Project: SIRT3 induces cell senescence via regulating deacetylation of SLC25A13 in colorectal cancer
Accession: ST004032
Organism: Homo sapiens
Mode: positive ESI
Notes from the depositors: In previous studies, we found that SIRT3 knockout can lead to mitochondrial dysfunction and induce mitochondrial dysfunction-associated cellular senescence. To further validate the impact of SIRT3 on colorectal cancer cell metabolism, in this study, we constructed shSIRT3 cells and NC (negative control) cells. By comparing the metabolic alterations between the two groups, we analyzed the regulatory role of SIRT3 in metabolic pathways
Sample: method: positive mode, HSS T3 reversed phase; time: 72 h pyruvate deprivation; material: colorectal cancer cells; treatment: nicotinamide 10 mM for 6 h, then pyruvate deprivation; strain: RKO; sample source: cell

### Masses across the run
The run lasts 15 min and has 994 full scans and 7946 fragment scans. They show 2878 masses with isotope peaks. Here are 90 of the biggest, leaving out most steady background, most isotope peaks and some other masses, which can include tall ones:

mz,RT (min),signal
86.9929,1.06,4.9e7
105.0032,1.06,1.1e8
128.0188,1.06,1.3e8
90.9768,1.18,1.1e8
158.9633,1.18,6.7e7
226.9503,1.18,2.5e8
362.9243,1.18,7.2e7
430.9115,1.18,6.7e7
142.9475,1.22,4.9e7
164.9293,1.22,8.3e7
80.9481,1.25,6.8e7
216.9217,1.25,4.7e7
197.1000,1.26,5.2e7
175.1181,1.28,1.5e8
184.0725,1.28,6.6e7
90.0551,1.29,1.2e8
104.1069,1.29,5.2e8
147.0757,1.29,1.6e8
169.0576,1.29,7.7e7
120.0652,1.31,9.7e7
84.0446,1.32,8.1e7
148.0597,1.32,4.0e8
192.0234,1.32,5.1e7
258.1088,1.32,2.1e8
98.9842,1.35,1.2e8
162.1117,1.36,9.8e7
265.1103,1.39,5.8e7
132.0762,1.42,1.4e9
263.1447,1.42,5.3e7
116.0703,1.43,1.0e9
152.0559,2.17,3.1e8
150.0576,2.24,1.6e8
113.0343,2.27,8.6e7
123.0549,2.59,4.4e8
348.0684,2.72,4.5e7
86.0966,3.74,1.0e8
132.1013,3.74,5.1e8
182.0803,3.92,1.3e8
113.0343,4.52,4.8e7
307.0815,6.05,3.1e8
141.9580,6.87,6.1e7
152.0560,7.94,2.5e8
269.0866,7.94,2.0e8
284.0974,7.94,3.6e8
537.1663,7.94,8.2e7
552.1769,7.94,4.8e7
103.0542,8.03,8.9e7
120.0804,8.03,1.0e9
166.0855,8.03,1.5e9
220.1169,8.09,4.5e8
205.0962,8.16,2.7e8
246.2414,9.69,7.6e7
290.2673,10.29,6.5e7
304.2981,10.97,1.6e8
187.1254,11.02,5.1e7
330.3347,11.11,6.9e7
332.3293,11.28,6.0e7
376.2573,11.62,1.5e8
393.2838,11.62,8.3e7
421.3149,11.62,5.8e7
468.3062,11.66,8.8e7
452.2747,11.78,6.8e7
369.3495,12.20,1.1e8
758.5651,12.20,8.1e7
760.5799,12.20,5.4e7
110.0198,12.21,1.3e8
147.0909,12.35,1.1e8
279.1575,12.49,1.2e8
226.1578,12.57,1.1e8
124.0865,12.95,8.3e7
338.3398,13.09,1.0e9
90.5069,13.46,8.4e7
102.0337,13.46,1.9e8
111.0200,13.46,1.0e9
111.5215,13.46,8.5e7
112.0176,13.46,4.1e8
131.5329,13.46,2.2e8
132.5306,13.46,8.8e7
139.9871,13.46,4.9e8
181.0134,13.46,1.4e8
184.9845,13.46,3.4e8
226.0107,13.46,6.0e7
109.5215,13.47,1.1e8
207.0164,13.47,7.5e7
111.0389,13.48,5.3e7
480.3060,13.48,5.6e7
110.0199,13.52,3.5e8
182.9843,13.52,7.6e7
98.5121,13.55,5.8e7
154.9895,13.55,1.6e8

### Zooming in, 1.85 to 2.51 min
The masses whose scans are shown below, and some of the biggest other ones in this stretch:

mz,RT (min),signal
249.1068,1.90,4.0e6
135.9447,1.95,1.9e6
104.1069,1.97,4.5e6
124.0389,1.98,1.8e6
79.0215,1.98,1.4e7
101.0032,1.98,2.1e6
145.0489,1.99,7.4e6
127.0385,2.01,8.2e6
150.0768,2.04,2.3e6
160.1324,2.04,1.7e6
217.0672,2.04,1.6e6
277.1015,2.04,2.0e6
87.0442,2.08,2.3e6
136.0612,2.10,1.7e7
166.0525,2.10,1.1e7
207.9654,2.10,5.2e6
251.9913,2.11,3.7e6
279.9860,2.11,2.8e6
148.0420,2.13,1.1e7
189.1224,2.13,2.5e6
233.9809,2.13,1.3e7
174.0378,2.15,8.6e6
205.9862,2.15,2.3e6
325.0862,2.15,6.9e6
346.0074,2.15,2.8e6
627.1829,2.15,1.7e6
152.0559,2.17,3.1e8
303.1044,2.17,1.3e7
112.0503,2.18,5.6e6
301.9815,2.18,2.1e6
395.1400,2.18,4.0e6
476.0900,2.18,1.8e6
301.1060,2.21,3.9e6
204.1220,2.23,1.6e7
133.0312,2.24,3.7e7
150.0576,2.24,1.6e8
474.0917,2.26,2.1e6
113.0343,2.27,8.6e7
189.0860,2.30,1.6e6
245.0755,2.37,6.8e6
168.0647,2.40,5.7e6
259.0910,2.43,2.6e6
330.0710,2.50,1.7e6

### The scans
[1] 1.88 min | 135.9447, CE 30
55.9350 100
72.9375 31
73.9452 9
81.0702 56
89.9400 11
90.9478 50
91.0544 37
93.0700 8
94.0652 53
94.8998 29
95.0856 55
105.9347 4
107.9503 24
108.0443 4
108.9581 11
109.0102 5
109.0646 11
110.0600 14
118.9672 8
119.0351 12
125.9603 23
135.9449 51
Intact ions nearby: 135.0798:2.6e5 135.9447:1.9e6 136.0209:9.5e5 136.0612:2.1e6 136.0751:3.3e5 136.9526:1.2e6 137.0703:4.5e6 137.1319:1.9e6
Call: Likely inorganic or metal-containing ion. Estimated probability 0.80. The spectrum may be mixed.

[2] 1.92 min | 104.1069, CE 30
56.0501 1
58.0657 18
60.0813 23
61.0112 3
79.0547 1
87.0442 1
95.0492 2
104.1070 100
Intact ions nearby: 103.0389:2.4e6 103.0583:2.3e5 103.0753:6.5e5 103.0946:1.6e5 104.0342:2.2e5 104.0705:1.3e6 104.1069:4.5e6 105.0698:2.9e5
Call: C5H14NO, seen as [M]+; assigned to Choline, C[N+](C)(C)CCO. Estimated probability 0.92. Likely class: Organonitrogen compounds.
Chance of each structure for C5H14NO [M]+: Choline, C[N+](C)(C)CCO 0.92 | something else 0.08
Peaks: 56.0501 = C3H6N+ | 58.0657 = C3H8N+ dimethyliminium | 60.0813 = C3H10N+ protonated trimethylamine | 104.1070 = C5H14NO+ precursor

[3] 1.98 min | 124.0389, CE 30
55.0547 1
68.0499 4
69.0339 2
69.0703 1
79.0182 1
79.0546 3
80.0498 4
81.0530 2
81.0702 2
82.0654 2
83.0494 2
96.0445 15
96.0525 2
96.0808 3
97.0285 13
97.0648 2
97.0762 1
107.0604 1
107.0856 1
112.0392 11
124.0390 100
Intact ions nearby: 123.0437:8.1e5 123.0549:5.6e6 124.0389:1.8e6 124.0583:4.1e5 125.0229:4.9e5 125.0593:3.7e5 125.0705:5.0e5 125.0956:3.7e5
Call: Ion formula probably C6H6NO2+. Estimated probability 0.61.
Peaks: 68.0499 = C4H6N+ (loss of C2O2) | 69.0339 = C4H5O+ (loss of C2HNO) | 79.0182 = C5H3O+ (loss of CH3NO) | 80.0498 = C5H6N+ (loss of CO2) | 96.0445 = C5H6NO+ (loss of CO) | 97.0285 = C5H5O2+ (loss of HCN) | 124.0390 = C6H6NO2+ precursor

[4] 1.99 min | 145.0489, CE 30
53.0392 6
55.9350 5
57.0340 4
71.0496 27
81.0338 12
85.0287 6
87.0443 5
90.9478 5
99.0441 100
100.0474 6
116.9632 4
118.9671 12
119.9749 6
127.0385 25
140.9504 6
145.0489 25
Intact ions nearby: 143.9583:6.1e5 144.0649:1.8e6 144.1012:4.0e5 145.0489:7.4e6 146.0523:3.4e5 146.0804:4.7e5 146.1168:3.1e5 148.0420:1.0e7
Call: Ion formula C6H9O4+; adduct and structure open. Estimated probability 1.00.
Peaks: 53.0392 = C4H5+ (loss of C2H4O4) | 57.0340 = C3H5O+ (loss of C3H4O3) | 71.0496 = C4H7O+ (loss of C2H2O3) | 81.0338 = C5H5O+ (loss of CH2O2 + H2O) | 85.0287 = C4H5O2+ (loss of C2H4O2) | 87.0443 = C4H7O2+ (loss of C2H2O2) | 99.0441 = C5H7O2+ (loss of CH2O2) | 127.0385 = C6H7O3+ (loss of H2O) | 145.0489 = C6H9O4+ precursor

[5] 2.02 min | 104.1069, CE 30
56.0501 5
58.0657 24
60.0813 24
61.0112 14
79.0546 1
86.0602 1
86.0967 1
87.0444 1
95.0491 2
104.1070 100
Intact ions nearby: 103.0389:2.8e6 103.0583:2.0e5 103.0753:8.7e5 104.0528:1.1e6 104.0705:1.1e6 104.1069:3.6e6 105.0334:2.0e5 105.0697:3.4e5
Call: C5H14NO, seen as [M]+; assigned to Choline, C[N+](C)(C)CCO. Estimated probability 0.91. Likely class: Organonitrogen compounds.
Chance of each structure for C5H14NO [M]+: Choline, C[N+](C)(C)CCO 0.91 | something else 0.09
Peaks: 56.0501 = C3H6N+ | 58.0657 = C3H8N+ dimethyliminium | 60.0813 = C3H10N+ protonated trimethylamine | 86.0967 = C5H12N+ (loss of H2O) | 104.1070 = C5H14NO+ precursor

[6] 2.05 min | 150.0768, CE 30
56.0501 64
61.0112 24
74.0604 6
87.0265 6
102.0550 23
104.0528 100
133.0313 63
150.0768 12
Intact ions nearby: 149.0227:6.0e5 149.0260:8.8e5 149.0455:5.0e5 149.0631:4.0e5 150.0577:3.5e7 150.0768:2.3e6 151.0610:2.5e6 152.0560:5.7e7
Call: Ion formula probably C6H8N5+. Much of the strong signal is not assigned to this ion. The spectrum may be mixed.

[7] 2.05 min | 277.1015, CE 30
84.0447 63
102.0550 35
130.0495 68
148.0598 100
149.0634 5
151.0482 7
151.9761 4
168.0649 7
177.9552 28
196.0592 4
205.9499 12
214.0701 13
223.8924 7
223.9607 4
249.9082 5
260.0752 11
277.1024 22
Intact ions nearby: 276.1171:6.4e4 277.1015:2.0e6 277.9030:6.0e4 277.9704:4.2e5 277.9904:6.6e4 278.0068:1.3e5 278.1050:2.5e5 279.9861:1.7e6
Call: [M+H]+ of C10H16N2O7, probably .gamma.-Glutamyl-L-glutamic Acid, NC(CCC(=O)NC(CCC(=O)O)C(=O)O)C(=O)O. Estimated probability 0.80.
Chance of each structure for C10H16N2O7 [M+H]+: .gamma.-Glutamyl-L-glutamic Acid, NC(CCC(=O)NC(CCC(=O)O)C(=O)O)C(=O)O 0.80 | Glu-glu, NC(CCC(=O)O)C(=O)NC(CCC(=O)O)C(=O)O 0.05 | something else 0.15
Peaks: 84.0447 = C4H6NO+ | 102.0550 = C4H8NO2+ (*CCC(N)C(=O)O) | 130.0495 = C5H8NO3+ (*C(=O)CCC(N)C(=O)O) | 148.0598 = C5H10NO4+ (*NC(CCC(=O)O)C(=O)O) | 168.0649 = C8H10NO3+ | 196.0592 = C9H10NO4+ | 214.0701 = C9H12NO5+ (loss of CH5NO2) | 260.0752 = C10H14NO7+ (loss of NH3) | 277.1024 = C10H17N2O7+ precursor

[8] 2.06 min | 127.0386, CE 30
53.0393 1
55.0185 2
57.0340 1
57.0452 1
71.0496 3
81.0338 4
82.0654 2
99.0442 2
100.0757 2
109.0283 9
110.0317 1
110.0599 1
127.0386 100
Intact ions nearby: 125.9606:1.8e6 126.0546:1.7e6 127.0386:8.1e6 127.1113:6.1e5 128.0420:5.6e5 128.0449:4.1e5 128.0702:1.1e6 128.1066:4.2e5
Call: Ion formula C6H7O3+; adduct and structure open. Estimated probability 1.00.
Peaks: 53.0393 = C4H5+ (loss of C2H2O3) | 55.0185 = C3H3O+ (loss of C3H4O2) | 57.0340 = C3H5O+ (loss of C3H2O2) | 71.0496 = C4H7O+ (loss of C2O2) | 81.0338 = C5H5O+ (loss of CH2O2) | 99.0442 = C5H7O2+ (loss of CO) | 109.0283 = C6H5O2+ (loss of H2O) | 127.0386 = C6H7O3+ precursor

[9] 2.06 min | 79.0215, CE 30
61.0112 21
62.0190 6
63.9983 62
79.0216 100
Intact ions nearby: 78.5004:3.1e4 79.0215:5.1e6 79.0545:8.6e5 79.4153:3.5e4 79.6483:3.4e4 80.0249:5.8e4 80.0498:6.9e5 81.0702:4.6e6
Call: Ion formula probably C2H7OS+. Estimated probability 0.90.
Chance of each structure for C2H6OS [M+H]+: Dimethyl sulfoxide, C[S+](C)[O-] 0.41 | 2-Mercaptoethanol, OCCS 0.04 | something else 0.55
Peaks: 61.0112 = C2H5S+ (loss of H2O) | 79.0216 = C2H7OS+ precursor

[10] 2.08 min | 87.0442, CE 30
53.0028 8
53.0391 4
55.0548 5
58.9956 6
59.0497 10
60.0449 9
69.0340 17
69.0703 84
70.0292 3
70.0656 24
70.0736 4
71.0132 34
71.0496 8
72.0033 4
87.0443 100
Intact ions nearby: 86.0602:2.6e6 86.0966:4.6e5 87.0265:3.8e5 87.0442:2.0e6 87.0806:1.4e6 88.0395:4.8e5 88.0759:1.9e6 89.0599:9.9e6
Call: Mass differences fit H2O to 69.0340, CO to 59.0497. Low-mass fragments fit 71.0132 C3H3O2+.

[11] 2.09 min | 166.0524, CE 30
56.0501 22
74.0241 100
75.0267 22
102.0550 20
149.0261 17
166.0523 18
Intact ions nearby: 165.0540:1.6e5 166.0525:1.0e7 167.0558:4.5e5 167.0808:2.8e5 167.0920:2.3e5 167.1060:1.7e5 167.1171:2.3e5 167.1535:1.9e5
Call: C5H11NO3S, seen as [M+H]+. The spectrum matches Methionine sulfoxide, CS(=O)CCC(N)C(=O)O (MSI level 2). A positional isomer or stereoisomer could give the same spectrum.
Peaks: 56.0501 = C3H6N+ | 74.0241 = C2H4NO2+ (loss of C3H8OS) | 102.0550 = C4H8NO2+ (*CCC(N)C(=O)O) | 149.0261 = C5H9O3S+ (loss of NH3) | 166.0523 = C5H12NO3S+ precursor

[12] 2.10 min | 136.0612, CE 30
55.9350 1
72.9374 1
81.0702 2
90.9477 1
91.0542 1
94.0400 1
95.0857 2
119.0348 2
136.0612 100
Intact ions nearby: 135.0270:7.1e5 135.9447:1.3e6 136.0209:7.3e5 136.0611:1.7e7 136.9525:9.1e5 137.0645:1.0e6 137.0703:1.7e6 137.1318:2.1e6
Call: Ion formula probably C5H6N5+. Possibly formed in the source.

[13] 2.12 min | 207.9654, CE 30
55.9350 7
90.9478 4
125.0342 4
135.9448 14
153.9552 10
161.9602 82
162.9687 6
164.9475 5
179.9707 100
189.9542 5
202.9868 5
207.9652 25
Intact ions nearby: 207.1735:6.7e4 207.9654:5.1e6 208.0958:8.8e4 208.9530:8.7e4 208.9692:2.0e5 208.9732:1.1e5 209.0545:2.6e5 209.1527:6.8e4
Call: Likely inorganic or metal-containing ion. Estimated probability 0.80.

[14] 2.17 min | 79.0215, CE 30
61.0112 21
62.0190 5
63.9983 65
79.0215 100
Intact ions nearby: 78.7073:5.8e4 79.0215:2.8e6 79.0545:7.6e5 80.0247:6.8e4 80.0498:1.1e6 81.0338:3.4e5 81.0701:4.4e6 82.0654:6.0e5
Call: Ion formula probably C2H7OS+. Estimated probability 0.90.
Chance of each structure for C2H6OS [M+H]+: Dimethyl sulfoxide, C[S+](C)[O-] 0.41 | 2-Mercaptoethanol, OCCS 0.04 | something else 0.55
Peaks: 61.0112 = C2H5S+ (loss of H2O) | 79.0215 = C2H7OS+ precursor

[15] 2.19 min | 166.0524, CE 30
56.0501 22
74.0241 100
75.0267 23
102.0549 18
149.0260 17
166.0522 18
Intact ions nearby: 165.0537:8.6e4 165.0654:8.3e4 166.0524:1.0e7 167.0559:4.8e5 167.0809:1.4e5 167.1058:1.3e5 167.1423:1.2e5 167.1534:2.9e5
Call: Methionine sulfoxide, C5H11NO3S, [M+H]+, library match (level 2). SMILES CS(=O)CCC(N)C(=O)O. Class: Organic acids and derivatives > Carboxylic acids and derivatives.
Peaks: 56.0501 = C3H6N+ | 74.0241 = C2H4NO2+ (loss of C3H8OS) | 102.0549 = C4H8NO2+ (*CCC(N)C(=O)O) | 149.0260 = C5H9O3S+ (loss of NH3) | 166.0522 = C5H12NO3S+ precursor

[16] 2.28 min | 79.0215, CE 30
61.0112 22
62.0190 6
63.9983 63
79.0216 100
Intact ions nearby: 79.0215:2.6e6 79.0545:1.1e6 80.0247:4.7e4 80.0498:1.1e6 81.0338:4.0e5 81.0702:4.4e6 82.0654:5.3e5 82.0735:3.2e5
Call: Ion formula probably C2H7OS+. Estimated probability 0.90.
Chance of each structure for C2H6OS [M+H]+: Dimethyl sulfoxide, C[S+](C)[O-] 0.41 | 2-Mercaptoethanol, OCCS 0.04 | something else 0.55
Peaks: 61.0112 = C2H5S+ (loss of H2O) | 79.0216 = C2H7OS+ precursor

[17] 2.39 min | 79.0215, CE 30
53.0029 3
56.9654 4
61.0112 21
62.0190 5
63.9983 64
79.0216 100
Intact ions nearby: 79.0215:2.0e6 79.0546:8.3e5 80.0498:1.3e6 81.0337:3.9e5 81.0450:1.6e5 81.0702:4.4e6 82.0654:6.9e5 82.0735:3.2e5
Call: Ion formula probably C2H7OS+. Estimated probability 0.90.
Chance of each structure for C2H6OS [M+H]+: Dimethyl sulfoxide, C[S+](C)[O-] 0.41 | 2-Mercaptoethanol, OCCS 0.04 | something else 0.55
Peaks: 61.0112 = C2H5S+ (loss of H2O) | 79.0216 = C2H7OS+ precursor

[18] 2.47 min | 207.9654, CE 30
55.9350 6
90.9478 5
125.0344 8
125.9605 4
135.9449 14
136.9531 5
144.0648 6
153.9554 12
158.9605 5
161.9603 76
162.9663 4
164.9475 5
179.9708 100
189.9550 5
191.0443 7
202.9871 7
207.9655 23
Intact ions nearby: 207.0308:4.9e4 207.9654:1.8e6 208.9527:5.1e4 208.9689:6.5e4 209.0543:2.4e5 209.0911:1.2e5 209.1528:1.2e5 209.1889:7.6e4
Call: Likely inorganic or metal-containing ion. Estimated probability 0.80.

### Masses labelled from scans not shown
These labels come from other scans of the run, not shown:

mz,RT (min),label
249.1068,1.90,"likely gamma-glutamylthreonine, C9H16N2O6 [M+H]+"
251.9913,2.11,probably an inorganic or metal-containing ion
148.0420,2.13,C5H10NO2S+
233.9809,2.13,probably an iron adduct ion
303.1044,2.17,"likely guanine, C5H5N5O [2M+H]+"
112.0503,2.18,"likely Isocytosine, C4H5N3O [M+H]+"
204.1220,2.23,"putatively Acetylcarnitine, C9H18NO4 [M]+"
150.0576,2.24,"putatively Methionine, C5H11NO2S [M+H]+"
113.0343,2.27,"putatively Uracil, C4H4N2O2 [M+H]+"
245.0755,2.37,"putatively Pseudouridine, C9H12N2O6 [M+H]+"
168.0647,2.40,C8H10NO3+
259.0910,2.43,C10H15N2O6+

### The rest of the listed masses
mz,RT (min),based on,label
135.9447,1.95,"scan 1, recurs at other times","probably an inorganic or metal-containing ion (perhaps background, or a peak's tail)"
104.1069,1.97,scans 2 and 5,"Choline, C5H14NO [M]+"
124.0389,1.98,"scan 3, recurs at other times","tentatively C6H6NO2+ (perhaps background, or a peak's tail)"
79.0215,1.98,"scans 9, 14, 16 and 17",tentatively C2H7OS+
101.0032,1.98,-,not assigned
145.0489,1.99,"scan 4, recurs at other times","C6H9O4+ (perhaps background, or a peak's tail)"
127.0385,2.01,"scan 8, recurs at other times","C6H7O3+ (perhaps background, or a peak's tail)"
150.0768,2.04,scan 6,tentatively C6H8N5+ (the spectrum may be mixed)
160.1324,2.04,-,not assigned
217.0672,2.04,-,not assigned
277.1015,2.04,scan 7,"likely .gamma.-Glutamyl-L-glutamic Acid, C10H16N2O7 [M+H]+"
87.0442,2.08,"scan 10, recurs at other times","not assigned (perhaps background, or a peak's tail)"
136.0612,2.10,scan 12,tentatively C5H6N5+
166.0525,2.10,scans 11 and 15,"putatively Methionine sulfoxide, C5H11NO3S [M+H]+"
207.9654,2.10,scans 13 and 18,probably an inorganic or metal-containing ion
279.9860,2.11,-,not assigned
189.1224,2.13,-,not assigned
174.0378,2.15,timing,probably [M+Na]+ of the molecule that gives 303.1044 (likely guanine)
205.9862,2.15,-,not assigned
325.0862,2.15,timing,probably [2M+Na]+ of the molecule that gives 303.1044 (likely guanine)
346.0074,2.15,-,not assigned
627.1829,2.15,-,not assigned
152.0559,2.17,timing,probably [M+H]+ of the molecule that gives 303.1044 (likely guanine)
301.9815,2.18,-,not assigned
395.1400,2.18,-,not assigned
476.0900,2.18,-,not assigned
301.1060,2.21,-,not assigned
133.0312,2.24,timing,probably [M+H-NH3]+ of the molecule that gives 150.0576 (putatively Methionine)
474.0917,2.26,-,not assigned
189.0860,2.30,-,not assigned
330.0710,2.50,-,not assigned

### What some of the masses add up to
- At 2.17 min, 4 masses probably come from one molecule, likely guanine (C5H5N5O): 303.1044 [2M+H]+, 152.0559 [M+H]+, 174.0378 [M+Na]+ and 325.0862 [2M+Na]+.
- At 2.24 min, 2 masses probably come from one molecule, putatively Methionine (C5H11NO2S): 150.0576 [M+H]+ and 133.0312 [M+H-NH3]+.